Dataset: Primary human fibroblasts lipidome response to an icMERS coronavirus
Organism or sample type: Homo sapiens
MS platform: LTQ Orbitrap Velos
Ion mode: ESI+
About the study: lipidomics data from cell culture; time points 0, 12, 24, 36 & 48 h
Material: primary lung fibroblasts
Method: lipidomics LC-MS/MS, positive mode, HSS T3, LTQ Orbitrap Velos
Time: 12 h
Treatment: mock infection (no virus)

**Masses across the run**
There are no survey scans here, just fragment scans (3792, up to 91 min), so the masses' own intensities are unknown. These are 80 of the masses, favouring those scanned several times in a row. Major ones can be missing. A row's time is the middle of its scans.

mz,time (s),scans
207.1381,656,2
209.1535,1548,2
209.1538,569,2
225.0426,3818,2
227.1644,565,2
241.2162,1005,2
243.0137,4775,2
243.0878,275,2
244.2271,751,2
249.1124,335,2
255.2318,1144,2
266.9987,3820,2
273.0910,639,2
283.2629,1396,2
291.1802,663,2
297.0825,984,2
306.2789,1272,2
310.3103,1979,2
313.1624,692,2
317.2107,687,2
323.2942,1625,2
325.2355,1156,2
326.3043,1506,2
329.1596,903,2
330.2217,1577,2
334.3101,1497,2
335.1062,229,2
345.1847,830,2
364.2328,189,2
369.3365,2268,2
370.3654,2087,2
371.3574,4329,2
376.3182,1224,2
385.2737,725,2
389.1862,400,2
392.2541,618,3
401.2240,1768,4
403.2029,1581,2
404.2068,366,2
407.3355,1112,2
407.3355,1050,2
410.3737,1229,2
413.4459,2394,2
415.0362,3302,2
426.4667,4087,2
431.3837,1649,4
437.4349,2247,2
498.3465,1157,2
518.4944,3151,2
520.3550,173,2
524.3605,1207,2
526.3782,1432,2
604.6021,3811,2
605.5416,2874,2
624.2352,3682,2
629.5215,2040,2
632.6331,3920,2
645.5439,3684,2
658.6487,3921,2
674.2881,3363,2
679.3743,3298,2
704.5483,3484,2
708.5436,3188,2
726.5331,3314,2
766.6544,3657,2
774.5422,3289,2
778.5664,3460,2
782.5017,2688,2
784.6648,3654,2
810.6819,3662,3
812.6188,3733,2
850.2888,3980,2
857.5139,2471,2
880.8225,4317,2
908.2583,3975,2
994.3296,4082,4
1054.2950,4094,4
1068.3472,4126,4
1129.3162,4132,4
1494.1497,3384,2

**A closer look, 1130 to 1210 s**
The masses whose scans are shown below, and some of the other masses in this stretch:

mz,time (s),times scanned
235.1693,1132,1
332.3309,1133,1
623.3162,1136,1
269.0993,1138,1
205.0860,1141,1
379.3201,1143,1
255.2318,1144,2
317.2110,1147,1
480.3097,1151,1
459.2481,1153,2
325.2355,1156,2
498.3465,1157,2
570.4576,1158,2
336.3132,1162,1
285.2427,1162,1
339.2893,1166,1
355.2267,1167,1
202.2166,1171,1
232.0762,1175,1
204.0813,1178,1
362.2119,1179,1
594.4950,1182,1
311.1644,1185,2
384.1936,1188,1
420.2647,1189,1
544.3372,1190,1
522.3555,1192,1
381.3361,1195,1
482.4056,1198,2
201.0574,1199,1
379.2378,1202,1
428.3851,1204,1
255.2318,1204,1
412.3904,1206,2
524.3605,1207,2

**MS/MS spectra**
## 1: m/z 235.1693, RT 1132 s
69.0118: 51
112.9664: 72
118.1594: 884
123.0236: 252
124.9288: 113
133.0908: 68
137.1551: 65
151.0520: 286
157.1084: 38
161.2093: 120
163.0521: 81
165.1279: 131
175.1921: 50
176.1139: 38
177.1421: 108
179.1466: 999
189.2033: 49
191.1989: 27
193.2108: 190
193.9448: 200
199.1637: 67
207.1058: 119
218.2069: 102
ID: Ion formula C15H23O2+; adduct and structure open. A better scan would help confirm this. Some main peaks are unassigned, so the spectrum may be mixed.

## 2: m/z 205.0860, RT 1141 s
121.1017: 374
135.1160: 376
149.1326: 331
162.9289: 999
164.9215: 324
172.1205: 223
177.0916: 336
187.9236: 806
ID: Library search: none. Formula: undetermined. Mass differences fit CO to 177.0916.

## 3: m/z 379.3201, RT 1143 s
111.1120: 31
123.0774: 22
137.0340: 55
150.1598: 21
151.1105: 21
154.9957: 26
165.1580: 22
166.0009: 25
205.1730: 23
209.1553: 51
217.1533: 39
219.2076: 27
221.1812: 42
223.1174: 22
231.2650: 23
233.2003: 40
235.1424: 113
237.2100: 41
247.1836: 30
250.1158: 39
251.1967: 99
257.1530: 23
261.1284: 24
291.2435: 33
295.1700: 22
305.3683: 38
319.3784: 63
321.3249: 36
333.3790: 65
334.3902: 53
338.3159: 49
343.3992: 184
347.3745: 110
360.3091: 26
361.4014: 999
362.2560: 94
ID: Ion formula C24H43O3+; adduct and structure open. A better scan would help confirm this. Some main peaks are unassigned, so the spectrum may be mixed.

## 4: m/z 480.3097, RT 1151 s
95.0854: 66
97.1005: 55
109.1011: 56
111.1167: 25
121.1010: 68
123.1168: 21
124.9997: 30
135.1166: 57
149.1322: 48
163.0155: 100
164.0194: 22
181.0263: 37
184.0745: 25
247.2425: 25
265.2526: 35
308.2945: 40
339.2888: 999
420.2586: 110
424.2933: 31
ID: Level 3: LPE 18:1 | C23H46NO7P | [M+H]+.
Annotated peaks: m/z 95.0854 C7H11+; m/z 97.1005 C7H13+; m/z 109.1011 C8H13+; m/z 121.1010 C9H13+; m/z 135.1166 C10H15+; m/z 149.1322 C11H17+; m/z 163.0155 C5H8O4P+; m/z 308.2945 C20H38NO+ (loss of C3H9O6P); m/z 339.2888 C21H39O3+ (loss of C2H8NO4P)

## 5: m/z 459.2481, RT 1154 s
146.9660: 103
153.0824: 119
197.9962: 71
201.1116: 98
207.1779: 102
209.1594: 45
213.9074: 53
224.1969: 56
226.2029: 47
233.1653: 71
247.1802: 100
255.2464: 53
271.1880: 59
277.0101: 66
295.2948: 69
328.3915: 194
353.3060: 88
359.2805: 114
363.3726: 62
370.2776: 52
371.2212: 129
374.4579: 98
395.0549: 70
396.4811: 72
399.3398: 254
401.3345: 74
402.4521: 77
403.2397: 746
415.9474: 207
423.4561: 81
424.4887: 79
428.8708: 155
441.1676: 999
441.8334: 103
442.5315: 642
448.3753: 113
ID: Best ion formula, uncertain: C21H41NaO7P+. A better scan would help confirm this. Some main peaks are unassigned, so the spectrum may be mixed.

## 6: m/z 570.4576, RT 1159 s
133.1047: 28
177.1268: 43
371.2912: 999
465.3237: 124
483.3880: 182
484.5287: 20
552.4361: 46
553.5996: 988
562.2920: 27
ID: Best ion formula, uncertain: C29H64NO9+. A better scan would help confirm this.

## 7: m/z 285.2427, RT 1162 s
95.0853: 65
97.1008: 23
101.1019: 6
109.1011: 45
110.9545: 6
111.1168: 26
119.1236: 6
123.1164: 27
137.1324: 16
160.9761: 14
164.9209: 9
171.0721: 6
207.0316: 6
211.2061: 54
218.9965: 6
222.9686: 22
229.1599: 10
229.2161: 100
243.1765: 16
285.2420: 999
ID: Tentatively the lipid MG 14:0 (C17H34O4, [M+H-H2O]+). (p = 0.58).
Annotated peaks: m/z 95.0853 C7H11+ (loss of C10H22O3); m/z 97.1008 C7H13+ (loss of C10H20O3); m/z 109.1011 C8H13+ (loss of C9H20O3); m/z 111.1168 C8H15+ (loss of C9H18O3); m/z 123.1164 C9H15+ (loss of C8H18O3); m/z 137.1324 C10H17+ (loss of C7H16O3); m/z 211.2061 C14H27O+ (loss of C3H6O2); m/z 229.2161 C14H29O2+ (loss of C3H4O); m/z 285.2420 C17H33O3+ (precursor)

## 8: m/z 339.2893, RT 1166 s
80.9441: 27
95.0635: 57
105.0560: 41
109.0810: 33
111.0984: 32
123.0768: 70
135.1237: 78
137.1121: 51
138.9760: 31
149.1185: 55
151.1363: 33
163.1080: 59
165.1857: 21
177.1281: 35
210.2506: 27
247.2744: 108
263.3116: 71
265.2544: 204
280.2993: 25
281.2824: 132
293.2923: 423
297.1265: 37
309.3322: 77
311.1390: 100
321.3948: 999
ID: Ion formula C21H39O3+; adduct and structure open. A better scan would help confirm this. Some main peaks are unassigned, so the spectrum may be mixed.

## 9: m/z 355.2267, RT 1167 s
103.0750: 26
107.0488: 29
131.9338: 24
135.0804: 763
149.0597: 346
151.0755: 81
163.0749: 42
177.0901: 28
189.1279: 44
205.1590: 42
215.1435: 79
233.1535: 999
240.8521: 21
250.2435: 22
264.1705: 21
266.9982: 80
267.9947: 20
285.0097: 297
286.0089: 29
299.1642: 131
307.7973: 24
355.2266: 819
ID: Ion C23H31O3+, likely [M+H]+ of C23H30O3; structure open. (p = 0.96).
Annotated peaks: m/z 135.0804 C9H11O+; m/z 149.0597 C9H9O2+; m/z 151.0755 C9H11O2+; m/z 163.0749 C10H11O2+ (loss of C13H20O); m/z 189.1279 C13H17O+ (loss of C10H14O2); m/z 205.1590 C14H21O+ (loss of C9H10O2); m/z 215.1435 C15H19O+ (loss of C8H12O2); m/z 233.1535 C15H21O2+ (loss of C8H10O); m/z 299.1642 C19H23O3+ (loss of C4H8); m/z 355.2266 C23H31O3+ (precursor)

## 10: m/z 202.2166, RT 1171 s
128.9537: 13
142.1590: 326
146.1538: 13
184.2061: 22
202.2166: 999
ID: Ion C12H28NO+, likely [M+H]+ of C12H27NO; structure open. (p = 0.87).
Annotated peaks: m/z 142.1590 C9H20N+ (loss of C3H8O); m/z 184.2061 C12H26N+ (loss of H2O); m/z 202.2166 C12H28NO+ (precursor)

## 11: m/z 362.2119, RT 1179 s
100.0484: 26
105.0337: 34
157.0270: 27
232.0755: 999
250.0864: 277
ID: Likely Octocrylene, CCCCC(CC)COC(=O)C(C#N)=C(c1ccccc1)c1ccccc1 (C24H27NO2, [M+H]+). (p = 0.80). Likely class: Benzene and substituted derivatives.
Annotated peaks: m/z 232.0755 C16H10NO+ (loss of C8H18O); m/z 250.0864 C16H12NO2+ (loss of C8H16)
Candidates for C24H27NO2 [M+H]+, with the chance of each: Octocrylene, CCCCC(CC)COC(=O)C(C#N)=C(c1ccccc1)c1ccccc1 (0.80); other (0.20)

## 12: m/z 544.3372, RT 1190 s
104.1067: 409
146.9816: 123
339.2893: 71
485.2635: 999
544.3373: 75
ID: Ion C26H52NNaO7P+, likely [M+Na]+ of C26H52NO7P; structure open. (p = 0.96). Likely class: Glycerophospholipids.
Annotated peaks: m/z 104.1067 C5H14NO+; m/z 146.9816 C2H5NaO4P+; m/z 339.2893 C21H39O3+; m/z 485.2635 C23H43NaO7P+ (loss of C3H9N); m/z 544.3373 C26H52NNaO7P+ (precursor)

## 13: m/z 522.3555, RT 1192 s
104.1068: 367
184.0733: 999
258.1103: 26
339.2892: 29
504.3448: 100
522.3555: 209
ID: Appears at about the same time as scan 12, and together they fit one molecule, C26H52NO7P, as [M+Na]+ there and [M+H]+ here. [M+H]+ of LPC 18:1, C26H52NO7P (rule-based lipid annotation).
Annotated peaks: m/z 104.1068 C5H14NO+; m/z 184.0733 C5H15NO4P+; m/z 504.3448 C26H51NO6P+ (loss of H2O); m/z 522.3555 C26H53NO7P+ (precursor)

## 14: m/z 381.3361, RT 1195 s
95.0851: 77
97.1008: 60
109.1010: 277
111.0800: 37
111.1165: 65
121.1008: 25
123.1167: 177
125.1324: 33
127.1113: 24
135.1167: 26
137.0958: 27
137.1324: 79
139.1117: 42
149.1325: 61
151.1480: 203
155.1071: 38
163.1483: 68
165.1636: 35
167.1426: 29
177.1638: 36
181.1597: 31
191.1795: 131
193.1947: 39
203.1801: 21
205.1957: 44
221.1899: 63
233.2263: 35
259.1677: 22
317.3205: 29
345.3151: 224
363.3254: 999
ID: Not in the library, but it fragments like FA 22:1 offset by +42.0106 = +C2H2O. (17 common, 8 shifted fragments) So [M+H]+ of C24H44O3. Treat the relationship as a lead only.
Annotated peaks: m/z 95.0851 C7H11+; m/z 97.1008 C7H13+; m/z 109.1010 C8H13+; m/z 111.0800 C7H11O+; m/z 111.1165 C8H15+; m/z 121.1008 C9H13+; m/z 123.1167 C9H15+; m/z 125.1324 C9H17+; m/z 127.1113 C8H15O+; m/z 135.1167 C10H15+; m/z 137.0958 C9H13O+; m/z 137.1324 C10H17+; m/z 139.1117 C9H15O+; m/z 149.1325 C11H17+; m/z 151.1480 C11H19+; m/z 155.1071 C9H15O2+; m/z 163.1483 C12H19+; m/z 165.1636 C12H21+; m/z 167.1426 C11H19O+; m/z 177.1638 C13H21+; m/z 191.1795 C14H23+ (loss of C10H22O3); m/z 205.1957 C15H25+ (loss of C9H20O3); m/z 221.1899 C15H25O+ (loss of C9H20O2); m/z 233.2263 C17H29+ (loss of C7H16O3); m/z 345.3151 C24H41O+ (loss of 2 H2O); m/z 363.3254 C24H43O2+ (loss of H2O)

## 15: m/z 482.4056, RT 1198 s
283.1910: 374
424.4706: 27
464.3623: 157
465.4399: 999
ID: Best ion formula, uncertain: C25H56NO7+. A better scan would help confirm this. Some main peaks are unassigned, so the spectrum may be mixed.

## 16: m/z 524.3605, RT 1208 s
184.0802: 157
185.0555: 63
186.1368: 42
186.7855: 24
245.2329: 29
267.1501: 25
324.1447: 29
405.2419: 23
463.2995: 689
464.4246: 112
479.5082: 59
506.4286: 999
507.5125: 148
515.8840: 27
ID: Best ion formula, uncertain: C26H53NO7P+. The selected precursor is its M+2 isotope peak.

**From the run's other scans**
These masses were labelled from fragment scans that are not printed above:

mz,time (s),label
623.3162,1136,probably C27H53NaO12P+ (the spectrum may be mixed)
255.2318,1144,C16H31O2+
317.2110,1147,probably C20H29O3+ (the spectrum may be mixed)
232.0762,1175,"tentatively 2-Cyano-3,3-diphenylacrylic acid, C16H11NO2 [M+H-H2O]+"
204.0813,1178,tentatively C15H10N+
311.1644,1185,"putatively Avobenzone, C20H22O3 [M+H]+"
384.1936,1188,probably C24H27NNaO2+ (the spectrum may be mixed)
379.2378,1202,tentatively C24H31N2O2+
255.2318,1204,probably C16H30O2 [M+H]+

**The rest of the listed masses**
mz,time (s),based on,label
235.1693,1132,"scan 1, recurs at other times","probably C15H23O2+ (the spectrum may be mixed) (perhaps background, or a peak's tail)"
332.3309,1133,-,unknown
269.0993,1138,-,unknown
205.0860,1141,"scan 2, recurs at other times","unknown (perhaps background, or a peak's tail)"
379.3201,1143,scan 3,probably C24H43O3+ (the spectrum may be mixed)
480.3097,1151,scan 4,"LPE 18:1, C23H46NO7P [M+H]+"
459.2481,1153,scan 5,tentatively C21H41NaO7P+ (the spectrum may be mixed)
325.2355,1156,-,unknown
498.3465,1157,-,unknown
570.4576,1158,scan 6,tentatively C29H64NO9+
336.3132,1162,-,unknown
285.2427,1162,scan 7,"tentatively MG 14:0, C17H34O4 [M+H-H2O]+"
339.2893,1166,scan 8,probably C21H39O3+ (the spectrum may be mixed)
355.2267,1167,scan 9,probably C23H30O3 [M+H]+
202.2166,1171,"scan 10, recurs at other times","probably C12H27NO [M+H]+ (perhaps background, or a peak's tail)"
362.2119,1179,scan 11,"likely Octocrylene, C24H27NO2 [M+H]+, usually a lab contaminant"
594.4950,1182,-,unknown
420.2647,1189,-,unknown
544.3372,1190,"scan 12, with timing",probably [M+Na]+ of the molecule that gives 522.3555 (LPC 18:1)
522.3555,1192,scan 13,"LPC 18:1, C26H52NO7P [M+H]+"
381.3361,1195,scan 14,probably C24H44O3 [M+H]+
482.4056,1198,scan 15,tentatively C25H56NO7+ (the spectrum may be mixed)
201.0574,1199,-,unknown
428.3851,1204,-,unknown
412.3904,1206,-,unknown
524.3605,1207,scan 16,perhaps an isotope peak of C26H53NO7P+

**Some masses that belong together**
- At 1192 s, 2 masses probably come from one molecule, LPC 18:1 (C26H52NO7P): 522.3555 [M+H]+ and 544.3372 [M+Na]+.